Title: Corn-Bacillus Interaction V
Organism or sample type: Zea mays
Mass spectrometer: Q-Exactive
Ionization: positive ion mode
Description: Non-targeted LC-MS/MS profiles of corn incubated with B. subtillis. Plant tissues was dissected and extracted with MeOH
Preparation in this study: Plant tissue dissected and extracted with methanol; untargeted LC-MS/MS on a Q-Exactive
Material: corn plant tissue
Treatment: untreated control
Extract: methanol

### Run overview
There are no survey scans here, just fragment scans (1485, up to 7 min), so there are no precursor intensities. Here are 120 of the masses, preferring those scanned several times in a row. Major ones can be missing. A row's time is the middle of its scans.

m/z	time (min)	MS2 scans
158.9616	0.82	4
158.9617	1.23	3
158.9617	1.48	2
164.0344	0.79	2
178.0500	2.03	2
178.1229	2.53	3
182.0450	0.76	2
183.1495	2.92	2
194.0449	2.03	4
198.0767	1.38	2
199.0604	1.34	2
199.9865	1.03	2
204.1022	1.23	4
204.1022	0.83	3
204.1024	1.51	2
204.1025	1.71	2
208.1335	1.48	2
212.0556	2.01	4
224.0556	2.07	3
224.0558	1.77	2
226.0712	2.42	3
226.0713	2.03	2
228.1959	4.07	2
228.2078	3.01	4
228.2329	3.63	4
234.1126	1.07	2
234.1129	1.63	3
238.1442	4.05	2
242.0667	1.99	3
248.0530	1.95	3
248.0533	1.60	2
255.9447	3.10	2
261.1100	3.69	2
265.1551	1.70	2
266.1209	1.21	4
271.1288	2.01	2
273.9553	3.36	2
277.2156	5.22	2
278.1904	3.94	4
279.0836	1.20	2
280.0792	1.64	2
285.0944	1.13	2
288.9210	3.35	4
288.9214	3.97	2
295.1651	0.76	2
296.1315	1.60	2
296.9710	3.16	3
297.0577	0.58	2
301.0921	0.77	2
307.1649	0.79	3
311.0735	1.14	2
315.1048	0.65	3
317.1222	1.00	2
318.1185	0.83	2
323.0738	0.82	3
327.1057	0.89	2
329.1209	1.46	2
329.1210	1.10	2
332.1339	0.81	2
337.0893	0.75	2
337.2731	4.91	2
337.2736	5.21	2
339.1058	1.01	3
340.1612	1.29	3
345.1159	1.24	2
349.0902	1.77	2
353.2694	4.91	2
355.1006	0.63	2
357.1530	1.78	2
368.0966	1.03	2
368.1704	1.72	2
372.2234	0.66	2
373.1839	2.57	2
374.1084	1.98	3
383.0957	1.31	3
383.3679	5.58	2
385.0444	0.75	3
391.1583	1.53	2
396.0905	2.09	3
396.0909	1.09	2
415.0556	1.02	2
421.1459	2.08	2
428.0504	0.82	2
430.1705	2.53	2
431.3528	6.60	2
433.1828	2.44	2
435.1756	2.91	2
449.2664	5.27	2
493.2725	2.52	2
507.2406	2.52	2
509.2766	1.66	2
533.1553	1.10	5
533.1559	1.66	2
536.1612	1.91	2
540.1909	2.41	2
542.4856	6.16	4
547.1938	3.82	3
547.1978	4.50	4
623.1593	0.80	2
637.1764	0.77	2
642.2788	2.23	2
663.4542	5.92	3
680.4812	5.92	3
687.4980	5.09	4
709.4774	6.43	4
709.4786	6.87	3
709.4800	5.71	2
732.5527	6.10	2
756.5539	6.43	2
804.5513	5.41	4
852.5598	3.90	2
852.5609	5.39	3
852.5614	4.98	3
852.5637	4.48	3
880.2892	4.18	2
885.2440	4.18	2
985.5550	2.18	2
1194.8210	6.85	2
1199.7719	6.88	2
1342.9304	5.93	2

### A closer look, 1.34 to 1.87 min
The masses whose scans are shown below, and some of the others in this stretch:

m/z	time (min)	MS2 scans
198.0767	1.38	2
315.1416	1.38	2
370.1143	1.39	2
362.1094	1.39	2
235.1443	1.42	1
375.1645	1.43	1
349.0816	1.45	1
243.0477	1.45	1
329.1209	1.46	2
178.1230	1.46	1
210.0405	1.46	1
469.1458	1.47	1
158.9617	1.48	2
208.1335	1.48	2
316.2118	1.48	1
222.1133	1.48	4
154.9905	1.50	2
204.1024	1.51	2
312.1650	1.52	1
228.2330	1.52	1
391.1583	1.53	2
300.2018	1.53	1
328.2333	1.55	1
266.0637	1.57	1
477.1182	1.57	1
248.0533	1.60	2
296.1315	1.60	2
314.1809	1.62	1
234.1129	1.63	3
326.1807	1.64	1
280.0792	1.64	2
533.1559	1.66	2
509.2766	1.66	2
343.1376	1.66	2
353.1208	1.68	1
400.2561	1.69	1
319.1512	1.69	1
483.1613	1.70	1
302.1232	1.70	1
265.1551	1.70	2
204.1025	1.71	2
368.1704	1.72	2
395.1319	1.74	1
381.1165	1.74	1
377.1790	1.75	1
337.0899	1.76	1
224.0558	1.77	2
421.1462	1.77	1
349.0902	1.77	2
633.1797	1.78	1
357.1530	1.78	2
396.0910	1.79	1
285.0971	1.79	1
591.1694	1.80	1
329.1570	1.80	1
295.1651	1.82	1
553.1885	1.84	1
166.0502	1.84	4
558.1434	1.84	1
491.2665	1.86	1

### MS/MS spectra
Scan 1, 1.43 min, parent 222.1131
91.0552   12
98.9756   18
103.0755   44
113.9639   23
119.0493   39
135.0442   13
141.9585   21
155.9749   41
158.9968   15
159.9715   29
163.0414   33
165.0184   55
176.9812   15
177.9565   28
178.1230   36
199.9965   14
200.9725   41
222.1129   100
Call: Ion formula probably C12H16NO3+. Much of the strong signal is not assigned to this ion.

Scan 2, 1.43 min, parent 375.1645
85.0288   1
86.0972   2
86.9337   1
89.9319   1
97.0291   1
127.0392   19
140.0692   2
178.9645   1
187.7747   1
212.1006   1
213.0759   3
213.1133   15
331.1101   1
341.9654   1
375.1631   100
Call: Low-mass fragments fit 127.0392 C6H7O3+, 97.0291 C5H5O2+, 85.0288 C4H5O2+.

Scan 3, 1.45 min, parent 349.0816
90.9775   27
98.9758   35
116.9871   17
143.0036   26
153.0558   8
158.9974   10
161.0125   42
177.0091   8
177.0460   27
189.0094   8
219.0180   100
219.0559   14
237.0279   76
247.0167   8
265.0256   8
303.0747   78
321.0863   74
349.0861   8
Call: Likely metal adduct ion. (p = 0.55)

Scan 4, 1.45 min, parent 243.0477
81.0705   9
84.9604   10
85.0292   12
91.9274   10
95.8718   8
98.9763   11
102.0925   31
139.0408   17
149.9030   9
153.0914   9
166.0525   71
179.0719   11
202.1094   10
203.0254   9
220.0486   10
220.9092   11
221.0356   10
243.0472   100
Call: Ion formula probably C8H12NaO7+. This ion alone may not settle the call. Much of the strong signal is not assigned to this ion.

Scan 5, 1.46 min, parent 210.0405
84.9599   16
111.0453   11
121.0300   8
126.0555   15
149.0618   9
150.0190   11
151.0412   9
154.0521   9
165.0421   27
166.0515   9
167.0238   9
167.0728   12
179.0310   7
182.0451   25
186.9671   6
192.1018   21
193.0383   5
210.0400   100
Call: Ion formula C9H8NO5+; adduct and structure open. A better scan would help confirm this.

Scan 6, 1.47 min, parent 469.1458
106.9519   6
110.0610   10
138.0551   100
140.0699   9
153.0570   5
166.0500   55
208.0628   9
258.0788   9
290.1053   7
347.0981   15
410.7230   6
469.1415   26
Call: Likely metal adduct ion. (p = 0.52)

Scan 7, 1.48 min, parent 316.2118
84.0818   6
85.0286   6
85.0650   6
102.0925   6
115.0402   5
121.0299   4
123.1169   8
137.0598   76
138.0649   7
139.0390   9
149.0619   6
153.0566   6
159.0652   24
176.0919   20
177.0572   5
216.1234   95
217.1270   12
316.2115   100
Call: Ion formula probably C16H30NO5+. A better scan would help confirm this. (p = 0.72).
Peaks:
- 316.2115: C16H30NO5+ (precursor)
- 216.1234: C10H18NO4+
- 176.0919: C7H14NO4+
- 159.0652: C7H11O4+
- 139.0390: C7H7O3+
- 137.0598: C8H9O2+
- 123.1169: C9H15+
- 85.0650: C5H9O+
- 85.0286: C4H5O2+
- 84.0818: C5H10N+

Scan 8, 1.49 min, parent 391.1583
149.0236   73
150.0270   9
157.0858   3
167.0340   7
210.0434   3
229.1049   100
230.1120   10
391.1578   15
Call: Ion formula probably C15H28NaO10+. (p = 0.57).
Peaks:
- 391.1578: C15H28NaO10+ (precursor)
- 229.1049: C9H18NaO5+
- 167.0340: C8H7O4+
- 149.0236: C8H5O3+

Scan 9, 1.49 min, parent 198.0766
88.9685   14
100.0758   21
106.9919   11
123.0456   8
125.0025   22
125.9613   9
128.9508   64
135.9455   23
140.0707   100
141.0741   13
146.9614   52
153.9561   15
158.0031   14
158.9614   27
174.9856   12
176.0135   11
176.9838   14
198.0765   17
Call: Ion formula probably C9H12NO4+. A better scan would help confirm this. Much of the strong signal is not assigned to this ion.

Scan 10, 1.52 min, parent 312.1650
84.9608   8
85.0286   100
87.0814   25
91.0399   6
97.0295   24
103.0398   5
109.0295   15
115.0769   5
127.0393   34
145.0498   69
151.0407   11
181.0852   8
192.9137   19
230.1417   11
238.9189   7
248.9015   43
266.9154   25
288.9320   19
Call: Ion C12H26NO8+, likely [M+NH4]+ of C12H22O8; structure open. (p = 0.86).
Peaks:
- 181.0852: C10H13O3+
- 145.0498: C6H9O4+
- 127.0393: C6H7O3+
- 109.0295: C6H5O2+
- 103.0398: C4H7O3+
- 97.0295: C5H5O2+
- 91.0399: C3H7O3+
- 87.0814: C5H11O+
- 85.0286: C4H5O2+

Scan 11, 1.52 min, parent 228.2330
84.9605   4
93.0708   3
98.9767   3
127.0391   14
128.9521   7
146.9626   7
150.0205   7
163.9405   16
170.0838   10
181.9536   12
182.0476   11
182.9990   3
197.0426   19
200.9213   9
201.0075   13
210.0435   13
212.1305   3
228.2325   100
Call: Ion formula probably C14H30NO+. A better scan would help confirm this.

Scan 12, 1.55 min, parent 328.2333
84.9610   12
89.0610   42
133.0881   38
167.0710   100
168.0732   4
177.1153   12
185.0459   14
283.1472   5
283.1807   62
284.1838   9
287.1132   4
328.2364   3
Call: Ion formula probably C14H34NO7+. (p = 0.58).
Peaks:
- 328.2364: C14H34NO7+ (precursor)
- 177.1153: C11H15NO+•
- 167.0710: C9H11O3+

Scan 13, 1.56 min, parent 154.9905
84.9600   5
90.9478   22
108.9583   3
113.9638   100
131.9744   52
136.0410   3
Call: Likely inorganic or metal-containing ion. (p = 0.80)

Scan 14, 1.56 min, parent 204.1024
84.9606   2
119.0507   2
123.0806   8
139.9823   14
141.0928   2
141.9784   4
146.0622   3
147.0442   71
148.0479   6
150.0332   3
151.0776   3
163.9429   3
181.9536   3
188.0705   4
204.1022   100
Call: Ion formula probably C12H14NO2+. (p = 0.82).
Peaks:
- 204.1022: C12H14NO2+ (precursor)
- 188.0705: C11H10NO2+ (loss of CH4)
- 147.0442: C9H7O2+ (loss of C3H7N)
- 123.0806: C8H11O+ (loss of C4H3NO)

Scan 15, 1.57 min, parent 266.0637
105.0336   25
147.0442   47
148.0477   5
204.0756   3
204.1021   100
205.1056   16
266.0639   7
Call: Ion formula probably C10H13NNaO6+. This ion alone may not settle the call. Much of the strong signal is not assigned to this ion.

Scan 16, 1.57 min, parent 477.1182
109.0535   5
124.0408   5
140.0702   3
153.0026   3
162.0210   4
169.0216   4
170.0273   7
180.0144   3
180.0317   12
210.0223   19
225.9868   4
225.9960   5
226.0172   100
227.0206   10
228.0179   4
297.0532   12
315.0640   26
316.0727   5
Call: Ion C18H25N2O11S+, likely [M+H]+ of C18H24N2O11S; structure open. (p = 0.74).
Peaks:
- 315.0640: C12H15N2O6S+
- 297.0532: C12H13N2O5S+
- 228.0179: C5H10NO7S+
- 226.0172: C9H8NO4S+
- 210.0223: C9H8NO3S+
- 170.0273: C7H8NO2S+

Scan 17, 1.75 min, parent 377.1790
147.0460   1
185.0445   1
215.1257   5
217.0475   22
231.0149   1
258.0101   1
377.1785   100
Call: Ion C15H30NaO9+, likely [M+Na]+ of C15H30O9; structure open.

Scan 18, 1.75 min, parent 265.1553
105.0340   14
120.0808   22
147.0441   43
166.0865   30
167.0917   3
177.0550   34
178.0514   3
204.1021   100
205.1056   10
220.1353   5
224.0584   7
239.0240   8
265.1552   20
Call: Ion C14H21N2O3+, likely [M+H]+ of C14H20N2O3; structure open. (p = 0.84). Likely class: Carboxylic acids and derivatives.
Peaks:
- 265.1552: C14H21N2O3+ (precursor)
- 204.1021: C12H14NO2+ (loss of C2H7NO)
- 177.0550: C10H9O3+ (loss of C4H12N2)
- 166.0865: C9H12NO2+ (loss of C5H9NO)
- 147.0441: C9H7O2+
- 120.0808: C8H10N+
- 105.0340: C7H5O+

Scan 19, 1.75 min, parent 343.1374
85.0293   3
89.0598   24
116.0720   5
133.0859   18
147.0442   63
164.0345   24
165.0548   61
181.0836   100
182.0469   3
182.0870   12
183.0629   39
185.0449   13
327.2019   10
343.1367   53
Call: Candidate ion formulas, none certain: C14H24NaO8+ 0.10. Mass differences fit C6H10O5 to 181.0836. Low-mass fragments fit 133.0859 C6H13O3+, 89.0598 C4H9O2+.

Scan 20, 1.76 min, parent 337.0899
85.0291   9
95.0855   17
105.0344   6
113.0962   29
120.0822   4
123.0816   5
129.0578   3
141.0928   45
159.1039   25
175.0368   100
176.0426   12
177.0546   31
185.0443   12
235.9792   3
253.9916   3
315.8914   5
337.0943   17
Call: Ion formula probably C14H18NaO8+. (p = 0.51).
Peaks:
- 185.0443: C8H9O5+
- 177.0546: C10H9O3+
- 175.0368: C8H8NaO3+
- 113.0962: C7H13O+
- 105.0344: C7H5O+
- 95.0855: C7H11+
- 85.0291: C4H5O2+

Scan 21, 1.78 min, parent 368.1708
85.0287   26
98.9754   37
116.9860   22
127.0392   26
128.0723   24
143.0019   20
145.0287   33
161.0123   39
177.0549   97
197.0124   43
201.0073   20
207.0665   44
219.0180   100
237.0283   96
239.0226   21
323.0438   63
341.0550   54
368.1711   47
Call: Ion formula probably C18H26NO7+. A better scan would help confirm this.

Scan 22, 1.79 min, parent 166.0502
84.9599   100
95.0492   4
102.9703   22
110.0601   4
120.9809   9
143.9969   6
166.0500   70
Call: Ion formula C8H8NO3+; adduct and structure open. Possibly formed in the source. Much of the strong signal is not assigned to this ion.

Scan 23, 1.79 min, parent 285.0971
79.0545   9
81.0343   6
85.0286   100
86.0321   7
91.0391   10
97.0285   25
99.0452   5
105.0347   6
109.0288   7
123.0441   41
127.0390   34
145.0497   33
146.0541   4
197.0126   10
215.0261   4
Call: Tentatively Benzoyl-beta-D-glucoside, O=C(OC1OC(CO)C(O)C(O)C1O)c1ccccc1 or a related isomer (C13H16O7, [M+H]+). (p = 0.63). Likely class: Organooxygen compounds.
Peaks:
- 145.0497: C6H9O4+
- 127.0390: C6H7O3+
- 123.0441: C7H7O2+
- 109.0288: C6H5O2+
- 97.0285: C5H5O2+
- 91.0391: C3H7O3+
- 85.0286: C4H5O2+
- 81.0343: C5H5O+
- 79.0545: C6H7+

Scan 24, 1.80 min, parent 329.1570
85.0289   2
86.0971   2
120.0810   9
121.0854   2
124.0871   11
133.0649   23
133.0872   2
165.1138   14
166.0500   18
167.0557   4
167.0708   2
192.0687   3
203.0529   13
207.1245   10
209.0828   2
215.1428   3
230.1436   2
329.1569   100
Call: Low-mass fragments fit 165.1138 C8H13N4+, 124.0871 C6H10N3+, 120.0810 C8H10N+, 86.0971 C5H12N+, 85.0289 C4H5O2+.

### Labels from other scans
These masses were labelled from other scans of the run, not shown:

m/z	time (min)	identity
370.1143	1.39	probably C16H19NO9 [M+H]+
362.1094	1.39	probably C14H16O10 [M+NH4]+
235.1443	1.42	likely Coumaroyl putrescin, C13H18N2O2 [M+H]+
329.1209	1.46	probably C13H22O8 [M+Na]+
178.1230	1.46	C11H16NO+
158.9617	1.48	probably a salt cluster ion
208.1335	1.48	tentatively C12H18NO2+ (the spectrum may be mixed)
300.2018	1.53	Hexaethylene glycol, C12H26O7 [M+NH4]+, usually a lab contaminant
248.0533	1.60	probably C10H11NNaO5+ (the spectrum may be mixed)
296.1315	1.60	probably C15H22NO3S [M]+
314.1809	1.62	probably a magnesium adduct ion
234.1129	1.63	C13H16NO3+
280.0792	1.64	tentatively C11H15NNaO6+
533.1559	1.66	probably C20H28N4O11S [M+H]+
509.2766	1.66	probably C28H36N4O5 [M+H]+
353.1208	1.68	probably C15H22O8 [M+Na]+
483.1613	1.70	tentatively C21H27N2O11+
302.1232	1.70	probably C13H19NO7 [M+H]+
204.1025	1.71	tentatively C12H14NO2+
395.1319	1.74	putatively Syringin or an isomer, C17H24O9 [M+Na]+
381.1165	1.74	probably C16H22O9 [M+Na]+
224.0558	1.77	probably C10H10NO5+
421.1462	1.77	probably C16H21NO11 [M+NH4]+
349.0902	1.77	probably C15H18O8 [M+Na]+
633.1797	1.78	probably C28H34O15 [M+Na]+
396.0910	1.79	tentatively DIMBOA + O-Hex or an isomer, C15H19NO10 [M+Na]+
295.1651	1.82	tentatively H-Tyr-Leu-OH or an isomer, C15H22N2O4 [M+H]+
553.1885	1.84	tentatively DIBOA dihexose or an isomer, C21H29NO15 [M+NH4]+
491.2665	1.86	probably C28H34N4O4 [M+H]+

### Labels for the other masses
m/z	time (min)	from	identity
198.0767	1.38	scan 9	tentatively C9H12NO4+ (the spectrum may be mixed)
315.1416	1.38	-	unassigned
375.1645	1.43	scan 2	unassigned
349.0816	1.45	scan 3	probably a metal adduct ion
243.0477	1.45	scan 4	tentatively C8H12NaO7+ (the spectrum may be mixed)
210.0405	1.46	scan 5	probably C9H8NO5+
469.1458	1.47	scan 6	probably a metal adduct ion
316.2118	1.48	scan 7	tentatively C16H30NO5+
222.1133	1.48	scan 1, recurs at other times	tentatively C12H16NO3+ (the spectrum may be mixed) (perhaps background, or a peak's tail)
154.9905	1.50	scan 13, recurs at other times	probably an inorganic or metal-containing ion (perhaps background, or a peak's tail)
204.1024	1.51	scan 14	tentatively C12H14NO2+
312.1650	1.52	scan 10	probably C12H22O8 [M+NH4]+
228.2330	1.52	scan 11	tentatively C14H30NO+
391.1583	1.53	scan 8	tentatively C15H28NaO10+
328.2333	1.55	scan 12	tentatively C14H34NO7+
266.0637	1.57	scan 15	tentatively C10H13NNaO6+ (the spectrum may be mixed)
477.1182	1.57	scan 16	probably C18H24N2O11S [M+H]+
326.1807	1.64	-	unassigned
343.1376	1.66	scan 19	unassigned
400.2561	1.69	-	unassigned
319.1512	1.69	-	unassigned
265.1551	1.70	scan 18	probably C14H20N2O3 [M+H]+
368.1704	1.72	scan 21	tentatively C18H26NO7+
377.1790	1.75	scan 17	probably C15H30O9 [M+Na]+
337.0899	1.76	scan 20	tentatively C14H18NaO8+
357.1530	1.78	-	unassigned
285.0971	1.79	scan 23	tentatively Benzoyl-beta-D-glucoside or an isomer, C13H16O7 [M+H]+
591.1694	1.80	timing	probably [2M+Na]+ of the molecule that gives 285.0971 (tentatively Benzoyl-beta-D-glucoside or an isomer)
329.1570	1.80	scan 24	unassigned
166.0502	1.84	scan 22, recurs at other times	probably C8H8NO3+ (the spectrum may be mixed) (perhaps background, or a peak's tail)
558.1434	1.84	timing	probably [M+Na]+ of the molecule that gives 553.1885 (tentatively DIBOA dihexose or an isomer)

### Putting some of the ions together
- At 1.79 min, 2 masses probably come from one molecule, tentatively Benzoyl-beta-D-glucoside or an isomer (C13H16O7): 285.0971 [M+H]+ and 591.1694 [2M+Na]+.
- At 1.84 min, 2 masses probably come from one molecule, tentatively DIBOA dihexose or an isomer (C21H29NO15): 553.1885 [M+NH4]+ and 558.1434 [M+Na]+.